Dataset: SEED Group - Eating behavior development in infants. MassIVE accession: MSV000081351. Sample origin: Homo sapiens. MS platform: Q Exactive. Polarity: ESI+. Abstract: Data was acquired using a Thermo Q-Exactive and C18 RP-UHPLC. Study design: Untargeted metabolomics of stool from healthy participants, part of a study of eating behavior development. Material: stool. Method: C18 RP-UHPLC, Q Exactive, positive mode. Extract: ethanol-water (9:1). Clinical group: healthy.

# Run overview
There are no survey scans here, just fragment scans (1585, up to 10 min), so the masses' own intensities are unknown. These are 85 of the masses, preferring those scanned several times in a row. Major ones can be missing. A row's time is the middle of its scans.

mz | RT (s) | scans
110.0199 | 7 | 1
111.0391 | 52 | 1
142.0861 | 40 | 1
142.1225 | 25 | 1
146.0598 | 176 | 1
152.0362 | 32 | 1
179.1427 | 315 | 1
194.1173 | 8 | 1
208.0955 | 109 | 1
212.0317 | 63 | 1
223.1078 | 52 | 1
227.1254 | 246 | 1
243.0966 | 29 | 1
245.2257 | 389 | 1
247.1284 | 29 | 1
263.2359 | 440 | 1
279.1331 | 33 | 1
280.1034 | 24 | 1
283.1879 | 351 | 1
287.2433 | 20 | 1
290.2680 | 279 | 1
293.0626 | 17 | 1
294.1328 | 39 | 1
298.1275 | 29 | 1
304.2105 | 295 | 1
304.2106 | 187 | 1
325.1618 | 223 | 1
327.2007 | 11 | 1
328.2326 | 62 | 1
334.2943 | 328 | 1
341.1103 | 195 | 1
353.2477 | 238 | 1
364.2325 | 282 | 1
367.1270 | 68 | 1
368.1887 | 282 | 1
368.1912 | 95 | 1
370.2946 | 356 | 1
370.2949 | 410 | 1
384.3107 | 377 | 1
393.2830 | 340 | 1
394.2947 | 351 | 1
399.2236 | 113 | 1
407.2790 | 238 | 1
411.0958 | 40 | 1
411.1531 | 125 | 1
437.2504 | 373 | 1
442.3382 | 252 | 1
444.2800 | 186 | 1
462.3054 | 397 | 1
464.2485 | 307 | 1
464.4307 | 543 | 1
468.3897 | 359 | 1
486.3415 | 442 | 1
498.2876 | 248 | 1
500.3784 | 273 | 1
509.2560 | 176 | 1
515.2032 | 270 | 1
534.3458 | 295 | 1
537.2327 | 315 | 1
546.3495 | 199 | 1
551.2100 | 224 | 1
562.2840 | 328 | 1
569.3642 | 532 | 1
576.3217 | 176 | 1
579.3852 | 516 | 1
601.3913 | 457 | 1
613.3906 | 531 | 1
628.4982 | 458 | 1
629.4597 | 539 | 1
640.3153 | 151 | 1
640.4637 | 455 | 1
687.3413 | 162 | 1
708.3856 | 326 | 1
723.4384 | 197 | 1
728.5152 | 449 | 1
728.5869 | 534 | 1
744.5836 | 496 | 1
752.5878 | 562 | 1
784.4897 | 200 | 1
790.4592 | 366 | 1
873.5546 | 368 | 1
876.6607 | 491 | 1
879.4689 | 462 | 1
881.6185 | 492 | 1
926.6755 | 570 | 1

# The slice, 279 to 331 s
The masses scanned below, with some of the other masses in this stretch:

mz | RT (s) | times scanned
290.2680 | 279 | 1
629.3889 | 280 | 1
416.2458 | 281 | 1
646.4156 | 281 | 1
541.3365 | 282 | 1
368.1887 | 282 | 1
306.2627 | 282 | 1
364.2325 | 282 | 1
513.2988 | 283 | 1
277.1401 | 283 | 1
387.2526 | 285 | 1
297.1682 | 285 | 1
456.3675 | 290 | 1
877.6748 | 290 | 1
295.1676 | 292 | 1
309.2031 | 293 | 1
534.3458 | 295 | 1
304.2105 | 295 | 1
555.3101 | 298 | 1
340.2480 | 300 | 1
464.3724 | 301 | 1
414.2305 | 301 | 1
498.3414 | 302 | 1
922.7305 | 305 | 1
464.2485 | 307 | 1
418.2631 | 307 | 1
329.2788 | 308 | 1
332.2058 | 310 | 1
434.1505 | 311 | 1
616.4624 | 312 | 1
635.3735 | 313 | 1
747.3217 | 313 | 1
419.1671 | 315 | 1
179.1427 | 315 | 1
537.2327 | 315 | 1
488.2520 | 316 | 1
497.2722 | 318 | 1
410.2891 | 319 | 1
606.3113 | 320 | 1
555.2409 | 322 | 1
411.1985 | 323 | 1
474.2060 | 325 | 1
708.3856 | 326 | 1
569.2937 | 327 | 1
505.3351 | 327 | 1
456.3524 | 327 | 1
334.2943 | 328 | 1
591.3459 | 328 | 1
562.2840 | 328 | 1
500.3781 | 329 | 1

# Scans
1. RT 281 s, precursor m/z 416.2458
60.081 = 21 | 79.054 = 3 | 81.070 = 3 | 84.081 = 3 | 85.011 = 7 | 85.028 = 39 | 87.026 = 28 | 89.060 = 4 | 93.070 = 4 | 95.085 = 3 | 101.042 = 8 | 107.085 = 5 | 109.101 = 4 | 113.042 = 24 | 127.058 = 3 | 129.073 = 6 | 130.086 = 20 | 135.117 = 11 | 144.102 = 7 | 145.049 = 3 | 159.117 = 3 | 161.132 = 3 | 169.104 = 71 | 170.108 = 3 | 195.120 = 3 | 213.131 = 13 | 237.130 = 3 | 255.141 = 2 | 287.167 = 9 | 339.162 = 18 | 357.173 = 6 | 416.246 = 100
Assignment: Ion formula probably C21H38NO5S+. This scan alone may not settle the call. (p = 0.76).
Fragment ions:
416.246 = C21H38NO5S+ precursor
357.173 = C18H29O5S+ (loss of C3H9N)
339.162 = C18H27O4S+
287.167 = C15H27O3S+ (loss of C6H11NO2)
237.130 = C14H21OS+ (loss of C7H17NO4)
213.131 = C12H21OS+
169.104 = C10H17S+
159.117 = C12H15+
145.049 = C6H9O4+
144.102 = C7H14NO2+
135.117 = C10H15+
130.086 = C6H12NO2+
129.073 = C7H13S+
127.058 = C7H11S+
113.042 = C6H9S+
109.101 = C8H13+
107.085 = C8H11+
101.042 = C5H9S+
95.085 = C7H11+
93.070 = C7H9+
87.026 = C4H7S+
85.028 = C4H5O2+
85.011 = C4H5S+
79.054 = C6H7+
60.081 = C3H10N+

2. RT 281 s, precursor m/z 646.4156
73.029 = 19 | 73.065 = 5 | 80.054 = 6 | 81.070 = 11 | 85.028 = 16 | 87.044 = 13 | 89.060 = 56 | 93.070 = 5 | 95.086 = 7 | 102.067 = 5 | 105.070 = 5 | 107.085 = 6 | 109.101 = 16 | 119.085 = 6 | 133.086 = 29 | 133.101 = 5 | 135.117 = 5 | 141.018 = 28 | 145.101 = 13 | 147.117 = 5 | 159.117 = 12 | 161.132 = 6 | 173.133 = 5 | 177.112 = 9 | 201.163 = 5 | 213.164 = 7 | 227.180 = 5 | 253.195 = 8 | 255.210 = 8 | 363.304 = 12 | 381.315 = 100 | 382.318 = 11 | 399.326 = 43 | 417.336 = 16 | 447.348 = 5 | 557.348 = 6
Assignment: C33H60NO11+; most likely C33H56O11 as [M+NH4]+. No structure assigned. (p = 0.93).
Fragment ions:
557.348 = C33H49O7+
447.348 = C28H47O4+ (loss of C5H13NO7)
417.336 = C27H45O3+
255.210 = C19H27+
253.195 = C19H25+
227.180 = C17H23+
213.164 = C16H21+
201.163 = C15H21+
177.112 = C8H17O4+
173.133 = C13H17+
161.132 = C12H17+
159.117 = C12H15+
147.117 = C11H15+
145.101 = C11H13+
141.018 = C6H5O4+
135.117 = C10H15+
119.085 = C9H11+
109.101 = C8H13+
107.085 = C8H11+
105.070 = C8H9+
95.086 = C7H11+
93.070 = C7H9+
89.060 = C4H9O2+
87.044 = C4H7O2+
85.028 = C4H5O2+
81.070 = C6H9+
73.065 = C4H9O+
73.029 = C3H5O2+

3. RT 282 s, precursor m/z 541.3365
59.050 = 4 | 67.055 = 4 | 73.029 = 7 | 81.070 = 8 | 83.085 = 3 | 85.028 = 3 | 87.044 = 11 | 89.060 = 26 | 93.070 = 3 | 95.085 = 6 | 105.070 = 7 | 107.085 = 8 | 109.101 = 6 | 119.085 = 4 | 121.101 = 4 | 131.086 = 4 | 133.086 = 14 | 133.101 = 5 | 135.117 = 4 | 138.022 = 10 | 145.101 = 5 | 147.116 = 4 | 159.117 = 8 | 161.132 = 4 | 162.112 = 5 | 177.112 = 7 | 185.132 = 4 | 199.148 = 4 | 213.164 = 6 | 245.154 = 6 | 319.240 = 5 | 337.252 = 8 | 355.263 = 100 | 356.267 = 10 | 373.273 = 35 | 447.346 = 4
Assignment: C29H49O9+; most likely C29H48O9 as [M+H]+. No structure assigned. Much of the strong signal is not assigned to this ion.

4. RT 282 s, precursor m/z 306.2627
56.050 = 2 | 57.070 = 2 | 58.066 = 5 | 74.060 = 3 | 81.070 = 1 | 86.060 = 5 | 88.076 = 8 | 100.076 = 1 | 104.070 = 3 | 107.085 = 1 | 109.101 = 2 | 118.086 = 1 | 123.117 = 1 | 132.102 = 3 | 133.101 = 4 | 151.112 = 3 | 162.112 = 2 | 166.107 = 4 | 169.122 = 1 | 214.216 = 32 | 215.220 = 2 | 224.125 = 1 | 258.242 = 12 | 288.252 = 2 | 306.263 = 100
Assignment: Ion formula probably C16H36NO4+. This scan alone may not settle the call. (p = 0.82).
Fragment ions:
306.263 = C16H36NO4+ precursor
288.252 = C16H34NO3+ (loss of H2O)
258.242 = C15H32NO2+ (loss of CH4O2)
214.216 = C13H28NO+ (loss of C3H8O3)
166.107 = C6H16NO4+ (loss of C10H20)
162.112 = C7H16NO3+ (loss of C9H20O)
151.112 = C10H15O+
132.102 = C6H14NO2+ (loss of C10H22O2)
123.117 = C9H15+
109.101 = C8H13+
104.070 = C4H10NO2+
88.076 = C4H10NO+
86.060 = C4H8NO+
74.060 = C3H8NO+
58.066 = C3H8N+
57.070 = C4H9+
56.050 = C3H6N+

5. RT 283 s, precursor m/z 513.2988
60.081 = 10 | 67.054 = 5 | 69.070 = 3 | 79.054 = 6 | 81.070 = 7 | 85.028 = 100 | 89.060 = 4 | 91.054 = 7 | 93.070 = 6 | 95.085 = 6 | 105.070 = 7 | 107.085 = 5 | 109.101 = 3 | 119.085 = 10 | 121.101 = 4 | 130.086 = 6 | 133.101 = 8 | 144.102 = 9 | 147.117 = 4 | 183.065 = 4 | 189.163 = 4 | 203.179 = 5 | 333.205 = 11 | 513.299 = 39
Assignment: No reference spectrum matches. Ranked ion formulas (unconfirmed): C26H45N2O6S+ 0.35. By mass alone: 119.085 C9H11+, 105.070 C8H9+, 95.085 C7H11+, 93.070 C7H9+, 91.054 C7H7+, 85.028 C4H5O2+, 81.070 C6H9+, 79.054 C6H7+, 67.054 C5H7+, 60.081 C3H10N+. Commonly read as 85.028 (the acylcarnitine marker), though other structures fit.

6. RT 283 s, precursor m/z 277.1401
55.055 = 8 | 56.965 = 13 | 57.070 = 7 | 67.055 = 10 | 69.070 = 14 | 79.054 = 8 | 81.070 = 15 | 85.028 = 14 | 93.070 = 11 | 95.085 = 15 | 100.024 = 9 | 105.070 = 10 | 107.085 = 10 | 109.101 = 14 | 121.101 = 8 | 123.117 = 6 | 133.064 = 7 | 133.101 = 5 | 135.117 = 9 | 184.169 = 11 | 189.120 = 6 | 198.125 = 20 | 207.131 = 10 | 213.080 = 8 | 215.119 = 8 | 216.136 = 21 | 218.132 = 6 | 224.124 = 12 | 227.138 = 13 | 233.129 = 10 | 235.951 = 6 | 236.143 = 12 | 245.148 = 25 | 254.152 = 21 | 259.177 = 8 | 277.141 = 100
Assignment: C14H22NaO4+; most likely C14H22O4 as [M+Na]+. No structure assigned. This scan alone may not settle the call. (p = 0.88).
Fragment ions:
277.141 = C14H22NaO4+ precursor
254.152 = C14H22O4+•
135.117 = C10H15+ (loss of C4H7NaO4)
133.064 = C9H9O+
123.117 = C9H15+ (loss of C5H7NaO4)
121.101 = C9H13+ (loss of C5H9NaO4)
109.101 = C8H13+ (loss of C6H9NaO4)
107.085 = C8H11+ (loss of C6H11NaO4)
105.070 = C8H9+ (loss of C6H13NaO4)
95.085 = C7H11+ (loss of C7H11NaO4)
93.070 = C7H9+ (loss of C7H13NaO4)
85.028 = C4H5O2+ (loss of C10H17NaO2)
81.070 = C6H9+ (loss of C8H13NaO4)
79.054 = C6H7+ (loss of C8H15NaO4)
69.070 = C5H9+
67.055 = C5H7+
57.070 = C4H9+
55.055 = C4H7+

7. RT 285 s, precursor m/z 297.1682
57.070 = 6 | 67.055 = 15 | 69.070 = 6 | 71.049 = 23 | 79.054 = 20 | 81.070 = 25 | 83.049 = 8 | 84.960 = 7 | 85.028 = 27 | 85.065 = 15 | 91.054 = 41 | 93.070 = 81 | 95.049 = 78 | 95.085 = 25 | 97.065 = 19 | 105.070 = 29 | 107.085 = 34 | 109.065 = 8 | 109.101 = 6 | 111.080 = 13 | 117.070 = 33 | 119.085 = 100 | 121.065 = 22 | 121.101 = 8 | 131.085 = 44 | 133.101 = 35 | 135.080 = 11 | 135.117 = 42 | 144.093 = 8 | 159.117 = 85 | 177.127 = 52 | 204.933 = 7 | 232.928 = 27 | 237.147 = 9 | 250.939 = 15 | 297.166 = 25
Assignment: Ion formula probably C16H25O5+. The call may need more than this one scan. (p = 0.67).
Fragment ions:
297.166 = C16H25O5+ precursor
237.147 = C14H21O3+ (loss of C2H4O2)
177.127 = C12H17O+ (loss of C4H8O4)
159.117 = C12H15+ (loss of C4H10O5)
135.117 = C10H15+ (loss of C6H10O5)
135.080 = C9H11O+ (loss of C7H14O4)
131.085 = C10H11+ (loss of C6H14O5)
121.101 = C9H13+ (loss of C7H12O5)
121.065 = C8H9O+ (loss of C8H16O4)
119.085 = C9H11+ (loss of C7H14O5)
117.070 = C9H9+ (loss of C7H16O5)
111.080 = C7H11O+ (loss of C9H14O4)
109.101 = C8H13+ (loss of C8H12O5)
109.065 = C7H9O+ (loss of C9H16O4)
107.085 = C8H11+ (loss of C8H14O5)
105.070 = C8H9+ (loss of C8H16O5)
97.065 = C6H9O+
95.085 = C7H11+
95.049 = C6H7O+
93.070 = C7H9+
91.054 = C7H7+
85.065 = C5H9O+
85.028 = C4H5O2+
83.049 = C5H7O+
81.070 = C6H9+
79.054 = C6H7+
71.049 = C4H7O+
69.070 = C5H9+
67.055 = C5H7+
57.070 = C4H9+

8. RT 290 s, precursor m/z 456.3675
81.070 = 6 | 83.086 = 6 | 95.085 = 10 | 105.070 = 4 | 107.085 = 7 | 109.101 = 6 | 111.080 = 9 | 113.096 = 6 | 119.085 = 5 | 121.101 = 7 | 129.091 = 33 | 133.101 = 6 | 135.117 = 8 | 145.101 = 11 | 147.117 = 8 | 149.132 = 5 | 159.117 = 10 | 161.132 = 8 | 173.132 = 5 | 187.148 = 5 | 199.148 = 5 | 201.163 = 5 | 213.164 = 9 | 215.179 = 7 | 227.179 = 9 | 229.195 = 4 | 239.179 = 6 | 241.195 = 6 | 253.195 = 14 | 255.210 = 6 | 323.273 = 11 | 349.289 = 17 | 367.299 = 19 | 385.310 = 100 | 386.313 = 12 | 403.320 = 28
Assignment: [M+NH4]+ of C26H46O5; a weak lead is CC(O)C(O)CCC(C)C1CCC2C3C(O)CC4CC(O)CCC4(C)C3CC(O)C12C or something close to it. (p = 0.52). Class: Steroids and steroid derivatives.
Fragment ions:
403.320 = C26H43O3+ (loss of 2 H2O + NH3)
385.310 = C26H41O2+
367.299 = C26H39O+
323.273 = C24H35+
241.195 = C18H25+
239.179 = C18H23+
229.195 = C17H25+
227.179 = C17H23+
215.179 = C16H23+
213.164 = C16H21+
201.163 = C15H21+
199.148 = C15H19+
187.148 = C14H19+
173.132 = C13H17+
161.132 = C12H17+
159.117 = C12H15+
149.132 = C11H17+
147.117 = C11H15+
145.101 = C11H13+
135.117 = C10H15+
129.091 = C7H13O2+
121.101 = C9H13+
119.085 = C9H11+
113.096 = C7H13O+
111.080 = C7H11O+
109.101 = C8H13+
107.085 = C8H11+
105.070 = C8H9+
95.085 = C7H11+
83.086 = C6H11+
81.070 = C6H9+
Candidates for C26H46O5 [M+NH4]+, with the chance of each:
CC(O)C(O)CCC(C)C1CCC2C3C(O)CC4CC(O)CCC4(C)C3CC(O)C12C, p=22%
CC(CCC(O)CCO)C1CCC2C3C(O)CC4CC(O)CCC4(C)C3CC(O)C12C, p=13%
none of these, p=65%

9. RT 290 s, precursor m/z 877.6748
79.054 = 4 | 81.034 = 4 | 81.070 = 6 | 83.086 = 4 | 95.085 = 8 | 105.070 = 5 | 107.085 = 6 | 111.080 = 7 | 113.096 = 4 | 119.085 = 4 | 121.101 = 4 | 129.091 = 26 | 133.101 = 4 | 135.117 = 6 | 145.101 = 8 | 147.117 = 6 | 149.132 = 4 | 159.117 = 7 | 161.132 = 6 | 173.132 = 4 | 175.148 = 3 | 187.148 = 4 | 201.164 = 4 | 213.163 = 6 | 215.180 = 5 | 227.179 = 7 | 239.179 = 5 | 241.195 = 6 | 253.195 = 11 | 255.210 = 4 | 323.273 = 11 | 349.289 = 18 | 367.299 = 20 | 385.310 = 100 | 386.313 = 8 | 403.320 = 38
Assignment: Elutes with scan 8, and together they fit one molecule, C26H46O5, as [M+NH4]+ there and [2M+H]+ here. The ion is then C52H93O10+.
Fragment ions:
403.320 = C26H43O3+
385.310 = C26H41O2+
367.299 = C26H39O+
349.289 = C26H37+
323.273 = C24H35+
253.195 = C19H25+
241.195 = C18H25+
239.179 = C18H23+
227.179 = C17H23+
215.180 = C16H23+
213.163 = C16H21+
201.164 = C15H21+
187.148 = C14H19+
161.132 = C12H17+
159.117 = C12H15+
147.117 = C11H15+
145.101 = C11H13+
135.117 = C10H15+
129.091 = C7H13O2+
121.101 = C9H13+
119.085 = C9H11+
113.096 = C7H13O+
111.080 = C7H11O+
107.085 = C8H11+
105.070 = C8H9+
95.085 = C7H11+
83.086 = C6H11+
81.070 = C6H9+

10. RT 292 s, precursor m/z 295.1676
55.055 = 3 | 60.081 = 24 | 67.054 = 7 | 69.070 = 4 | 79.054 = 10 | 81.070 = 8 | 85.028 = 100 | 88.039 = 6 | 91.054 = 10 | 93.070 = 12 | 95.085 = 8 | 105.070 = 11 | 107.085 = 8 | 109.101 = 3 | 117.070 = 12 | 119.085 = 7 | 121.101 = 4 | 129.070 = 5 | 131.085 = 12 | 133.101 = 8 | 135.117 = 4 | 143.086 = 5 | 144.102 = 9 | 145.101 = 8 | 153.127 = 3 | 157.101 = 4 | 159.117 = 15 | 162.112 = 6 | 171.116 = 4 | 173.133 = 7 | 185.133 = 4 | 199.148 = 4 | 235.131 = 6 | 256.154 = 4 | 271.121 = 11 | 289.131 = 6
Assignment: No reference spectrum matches. Ranked ion formulas (unconfirmed): C12H27N2O4S+ 0.21. By mass alone: 173.133 C13H17+, 159.117 C12H15+, 145.101 C11H13+, 131.085 C10H11+, 129.070 C10H9+, 119.085 C9H11+, 117.070 C9H9+, 107.085 C8H11+, 105.070 C8H9+, 95.085 C7H11+, 93.070 C7H9+, 91.054 C7H7+, 88.039 C3H6NO2+, 85.028 C4H5O2+, 81.070 C6H9+, 79.054 C6H7+, 67.054 C5H7+, 60.081 C3H10N+. Commonly read as 85.028 (the acylcarnitine marker), though other structures fit.

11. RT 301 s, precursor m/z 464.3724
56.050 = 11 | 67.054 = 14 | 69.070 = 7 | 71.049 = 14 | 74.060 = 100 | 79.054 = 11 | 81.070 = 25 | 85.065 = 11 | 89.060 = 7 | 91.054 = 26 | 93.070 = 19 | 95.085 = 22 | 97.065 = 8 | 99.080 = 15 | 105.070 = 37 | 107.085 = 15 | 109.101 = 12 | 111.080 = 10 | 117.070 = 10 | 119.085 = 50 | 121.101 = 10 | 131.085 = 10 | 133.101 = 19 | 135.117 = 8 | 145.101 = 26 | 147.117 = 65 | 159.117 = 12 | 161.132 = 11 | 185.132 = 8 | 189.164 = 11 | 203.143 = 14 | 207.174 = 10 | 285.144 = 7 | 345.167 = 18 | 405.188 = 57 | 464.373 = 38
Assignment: Ion formula probably C28H50NO4+. (p = 0.78).
Fragment ions:
464.373 = C28H50NO4+ precursor
207.174 = C14H23O+
203.143 = C14H19O+
189.164 = C14H21+
185.132 = C14H17+
161.132 = C12H17+
159.117 = C12H15+
147.117 = C11H15+
145.101 = C11H13+
135.117 = C10H15+
131.085 = C10H11+
121.101 = C9H13+
119.085 = C9H11+
117.070 = C9H9+
111.080 = C7H11O+
109.101 = C8H13+
107.085 = C8H11+
105.070 = C8H9+
99.080 = C6H11O+
97.065 = C6H9O+
95.085 = C7H11+
93.070 = C7H9+
91.054 = C7H7+
85.065 = C5H9O+
81.070 = C6H9+
79.054 = C6H7+
74.060 = C3H8NO+
71.049 = C4H7O+
69.070 = C5H9+
67.054 = C5H7+
56.050 = C3H6N+

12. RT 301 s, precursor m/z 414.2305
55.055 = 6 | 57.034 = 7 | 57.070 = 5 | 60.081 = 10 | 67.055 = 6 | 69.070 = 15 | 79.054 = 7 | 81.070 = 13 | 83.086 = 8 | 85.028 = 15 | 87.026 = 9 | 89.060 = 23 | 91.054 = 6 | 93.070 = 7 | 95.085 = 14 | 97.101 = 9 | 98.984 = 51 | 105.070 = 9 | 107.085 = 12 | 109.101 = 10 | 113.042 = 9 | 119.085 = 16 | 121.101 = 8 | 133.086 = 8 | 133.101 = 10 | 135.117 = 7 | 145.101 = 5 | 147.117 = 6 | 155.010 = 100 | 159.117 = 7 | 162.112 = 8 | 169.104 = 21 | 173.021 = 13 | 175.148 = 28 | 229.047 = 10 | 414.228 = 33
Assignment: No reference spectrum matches. No formula scored well. By mass alone: 159.117 C12H15+, 147.117 C11H15+, 145.101 C11H13+, 135.117 C10H15+, 121.101 C9H13+, 119.085 C9H11+, 109.101 C8H13+, 107.085 C8H11+, 105.070 C8H9+, 97.101 C7H13+, 95.085 C7H11+, 93.070 C7H9+, 91.054 C7H7+, 89.060 C4H9O2+, 85.028 C4H5O2+, 83.086 C6H11+, 81.070 C6H9+, 79.054 C6H7+, 69.070 C5H9+, 67.055 C5H7+, 60.081 C3H10N+, 57.070 C4H9+, 57.034 C3H5O+, 55.055 C4H7+. Commonly read as 89.060 (polyethylene glycol unit), though other structures fit.

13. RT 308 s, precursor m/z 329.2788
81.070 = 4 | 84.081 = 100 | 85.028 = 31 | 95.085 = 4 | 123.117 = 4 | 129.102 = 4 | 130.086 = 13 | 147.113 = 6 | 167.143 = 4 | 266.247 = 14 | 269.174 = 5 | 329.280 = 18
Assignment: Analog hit: FA 11:1 amide of lysine | [M+H]+ | delta +16.0313 | +CH4. So [M+H]+ of C18H36N2O3. Treat the relationship as a lead only.
Fragment ions:
329.280 = C18H37N2O3+ precursor
266.247 = C17H32NO+ (loss of CH5NO2)
147.113 = C6H15N2O2+ (loss of C12H22O)
130.086 = C6H12NO2+ (loss of C12H25NO)
129.102 = C6H13N2O+
123.117 = C9H15+
95.085 = C7H11+
84.081 = C5H10N+
81.070 = C6H9+

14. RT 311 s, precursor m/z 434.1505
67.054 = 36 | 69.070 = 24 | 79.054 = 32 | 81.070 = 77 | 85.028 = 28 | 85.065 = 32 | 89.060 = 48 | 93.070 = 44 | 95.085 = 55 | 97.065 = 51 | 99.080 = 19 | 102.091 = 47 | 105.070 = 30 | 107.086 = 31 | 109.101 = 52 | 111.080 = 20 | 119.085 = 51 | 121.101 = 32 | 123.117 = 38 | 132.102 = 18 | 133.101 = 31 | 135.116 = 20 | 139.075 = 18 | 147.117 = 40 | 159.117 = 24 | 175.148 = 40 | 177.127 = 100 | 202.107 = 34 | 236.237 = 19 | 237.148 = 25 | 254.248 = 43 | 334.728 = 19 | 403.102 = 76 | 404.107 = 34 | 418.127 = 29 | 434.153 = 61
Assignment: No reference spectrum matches. No formula scored well. By mass alone: 159.117 C12H15+, 147.117 C11H15+, 135.116 C10H15+, 123.117 C9H15+, 121.101 C9H13+, 119.085 C9H11+, 109.101 C8H13+, 107.086 C8H11+, 105.070 C8H9+, 95.085 C7H11+, 93.070 C7H9+, 89.060 C4H9O2+, 85.028 C4H5O2+, 81.070 C6H9+, 79.054 C6H7+, 69.070 C5H9+, 67.054 C5H7+. Commonly read as 89.060 (polyethylene glycol unit), though other structures fit.

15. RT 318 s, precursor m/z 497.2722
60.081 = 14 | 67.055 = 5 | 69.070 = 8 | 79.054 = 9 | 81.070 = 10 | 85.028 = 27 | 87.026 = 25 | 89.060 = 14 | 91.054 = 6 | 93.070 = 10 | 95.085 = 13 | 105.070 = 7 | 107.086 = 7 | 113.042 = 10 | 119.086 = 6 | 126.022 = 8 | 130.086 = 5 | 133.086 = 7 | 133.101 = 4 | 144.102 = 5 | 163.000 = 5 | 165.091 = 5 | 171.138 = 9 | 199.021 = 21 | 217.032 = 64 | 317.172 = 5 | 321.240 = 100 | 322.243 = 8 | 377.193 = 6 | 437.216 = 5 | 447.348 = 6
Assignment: C24H42NaO9+; most likely C24H42O9 as [M+Na]+. No structure assigned. (p = 0.96).
Fragment ions:
437.216 = C21H34NaO8+ (loss of C3H8O)
377.193 = C19H30NaO6+ (loss of C5H12O3)
321.240 = C18H34NaO3+ (loss of C6H8O6)
317.172 = C17H26NaO4+ (loss of C7H16O5)
217.032 = C6H10NaO7+
199.021 = C6H8NaO6+
171.138 = C10H19O2+
165.091 = C10H13O2+
163.000 = C6H4NaO4+
119.086 = C9H11+
107.086 = C8H11+
105.070 = C8H9+
95.085 = C7H11+
93.070 = C7H9+
91.054 = C7H7+
89.060 = C4H9O2+
85.028 = C4H5O2+
81.070 = C6H9+
79.054 = C6H7+
69.070 = C5H9+
67.055 = C5H7+

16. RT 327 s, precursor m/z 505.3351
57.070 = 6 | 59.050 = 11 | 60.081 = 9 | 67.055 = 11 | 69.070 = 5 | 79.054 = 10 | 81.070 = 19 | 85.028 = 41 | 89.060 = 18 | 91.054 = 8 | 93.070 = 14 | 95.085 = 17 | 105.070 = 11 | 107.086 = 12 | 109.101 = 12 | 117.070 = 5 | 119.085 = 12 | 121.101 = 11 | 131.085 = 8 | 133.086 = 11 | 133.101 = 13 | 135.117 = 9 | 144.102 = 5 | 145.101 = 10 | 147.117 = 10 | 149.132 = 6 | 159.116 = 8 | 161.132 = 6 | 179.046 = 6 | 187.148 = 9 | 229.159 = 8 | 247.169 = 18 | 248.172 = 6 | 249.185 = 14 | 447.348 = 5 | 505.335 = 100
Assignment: C24H50NaO9+; most likely C24H50O9 as [M+Na]+. No structure assigned. (p = 0.92). Class: Organooxygen compounds. This ion alone may not settle the call.
Fragment ions:
505.335 = C24H50NaO9+ precursor
249.185 = C16H25O2+
247.169 = C16H23O2+
229.159 = C16H21O+
187.148 = C14H19+
161.132 = C12H17+
159.116 = C12H15+
149.132 = C11H17+
147.117 = C11H15+
145.101 = C11H13+
135.117 = C10H15+
131.085 = C10H11+
121.101 = C9H13+
119.085 = C9H11+
117.070 = C9H9+
109.101 = C8H13+
107.086 = C8H11+
105.070 = C8H9+
95.085 = C7H11+
93.070 = C7H9+
91.054 = C7H7+
89.060 = C4H9O2+
85.028 = C4H5O2+
81.070 = C6H9+
79.054 = C6H7+
69.070 = C5H9+
67.055 = C5H7+
59.050 = C3H7O+
57.070 = C4H9+

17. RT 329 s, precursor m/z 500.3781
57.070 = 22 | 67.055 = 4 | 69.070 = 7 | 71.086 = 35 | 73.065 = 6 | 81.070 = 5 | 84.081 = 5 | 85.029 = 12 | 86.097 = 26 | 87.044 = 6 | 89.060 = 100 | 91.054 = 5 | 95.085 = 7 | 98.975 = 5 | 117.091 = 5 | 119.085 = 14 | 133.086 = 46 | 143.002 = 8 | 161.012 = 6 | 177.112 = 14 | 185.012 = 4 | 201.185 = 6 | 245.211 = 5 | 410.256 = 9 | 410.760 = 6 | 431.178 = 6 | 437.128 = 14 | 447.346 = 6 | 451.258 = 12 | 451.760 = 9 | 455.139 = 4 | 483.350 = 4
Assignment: Elutes with scan 16, and the two masses fit one molecule, C24H50O9, as [M+Na]+ there and [M+NH4]+ here. That would make the ion C24H54NO9+.
Fragment ions:
483.350 = C24H51O9+ (loss of NH3)
245.211 = C14H29O3+
201.185 = C12H25O2+
177.112 = C8H17O4+
119.085 = C9H11+
117.091 = C6H13O2+
95.085 = C7H11+
91.054 = C7H7+
89.060 = C4H9O2+
87.044 = C4H7O2+
85.029 = C4H5O2+
81.070 = C6H9+
73.065 = C4H9O+
71.086 = C5H11+
69.070 = C5H9+
67.055 = C5H7+
57.070 = C4H9+

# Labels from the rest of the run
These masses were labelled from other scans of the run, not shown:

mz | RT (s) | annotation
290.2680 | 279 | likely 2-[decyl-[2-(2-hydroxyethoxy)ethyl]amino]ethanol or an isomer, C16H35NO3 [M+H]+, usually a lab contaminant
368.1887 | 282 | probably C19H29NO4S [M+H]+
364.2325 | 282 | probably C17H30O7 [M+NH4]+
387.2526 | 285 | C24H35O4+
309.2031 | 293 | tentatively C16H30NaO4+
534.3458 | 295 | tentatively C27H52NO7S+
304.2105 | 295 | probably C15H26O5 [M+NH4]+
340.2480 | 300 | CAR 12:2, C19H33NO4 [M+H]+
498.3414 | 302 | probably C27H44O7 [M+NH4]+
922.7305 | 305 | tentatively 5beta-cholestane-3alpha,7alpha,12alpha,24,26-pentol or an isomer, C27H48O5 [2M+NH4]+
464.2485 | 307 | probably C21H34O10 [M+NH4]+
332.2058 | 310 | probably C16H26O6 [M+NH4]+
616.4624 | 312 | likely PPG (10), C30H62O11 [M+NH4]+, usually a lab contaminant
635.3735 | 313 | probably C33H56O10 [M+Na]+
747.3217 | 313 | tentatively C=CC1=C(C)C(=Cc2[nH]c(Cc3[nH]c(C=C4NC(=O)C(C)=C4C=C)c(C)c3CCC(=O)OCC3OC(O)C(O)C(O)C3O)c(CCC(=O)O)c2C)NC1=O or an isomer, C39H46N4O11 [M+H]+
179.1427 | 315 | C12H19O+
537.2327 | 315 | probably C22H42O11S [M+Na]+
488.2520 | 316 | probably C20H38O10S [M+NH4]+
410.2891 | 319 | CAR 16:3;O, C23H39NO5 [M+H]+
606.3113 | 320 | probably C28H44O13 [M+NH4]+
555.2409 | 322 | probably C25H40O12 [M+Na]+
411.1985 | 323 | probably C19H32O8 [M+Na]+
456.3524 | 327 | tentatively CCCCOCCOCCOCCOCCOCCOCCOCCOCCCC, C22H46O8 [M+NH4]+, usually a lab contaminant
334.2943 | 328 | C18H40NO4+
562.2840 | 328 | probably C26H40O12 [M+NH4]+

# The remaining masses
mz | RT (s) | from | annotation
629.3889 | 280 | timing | probably [M+H]+ of the molecule that gives 646.4156 (C33H56O11)
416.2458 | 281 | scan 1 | tentatively C21H38NO5S+
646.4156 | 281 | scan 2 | probably C33H56O11 [M+NH4]+
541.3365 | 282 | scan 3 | probably C29H48O9 [M+H]+ (the spectrum may be mixed)
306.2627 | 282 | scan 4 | tentatively C16H36NO4+
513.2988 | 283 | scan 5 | no label
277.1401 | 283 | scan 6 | probably C14H22O4 [M+Na]+
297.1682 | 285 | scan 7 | tentatively C16H25O5+
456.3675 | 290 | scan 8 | tentatively CC(O)C(O)CCC(C)C1CCC2C3C(O)CC4CC(O)CCC4(C)C3CC(O)C12C or an isomer, C26H46O5 [M+NH4]+
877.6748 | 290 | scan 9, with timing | probably [2M+H]+ of the molecule that gives 456.3675 (C26H46O5)
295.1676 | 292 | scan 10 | no label
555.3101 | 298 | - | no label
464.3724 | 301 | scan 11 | tentatively C28H50NO4+
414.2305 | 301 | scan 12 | no label
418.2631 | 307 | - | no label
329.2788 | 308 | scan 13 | probably C18H36N2O3 [M+H]+
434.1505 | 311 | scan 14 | no label
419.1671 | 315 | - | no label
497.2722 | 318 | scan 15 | probably C24H42O9 [M+Na]+
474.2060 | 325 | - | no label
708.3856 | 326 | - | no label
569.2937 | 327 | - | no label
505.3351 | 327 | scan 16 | probably C24H50O9 [M+Na]+
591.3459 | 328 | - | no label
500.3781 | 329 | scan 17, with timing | probably [M+NH4]+ of the molecule that gives 505.3351 (C24H50O9)

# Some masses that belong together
- At 281 s, 2 masses probably come from one molecule, C33H56O11: 646.4156 [M+NH4]+ and 629.3889 [M+H]+.
- At 290 s, 2 masses probably come from one molecule, tentatively CC(O)C(O)CCC(C)C1CCC2C3C(O)CC4CC(O)CCC4(C)C3CC(O)C12C or an isomer (C26H46O5): 456.3675 [M+NH4]+ and 877.6748 [2M+H]+.
- At 327 s, 2 masses probably come from one molecule, C24H50O9: 505.3351 [M+Na]+ and 500.3781 [M+NH4]+.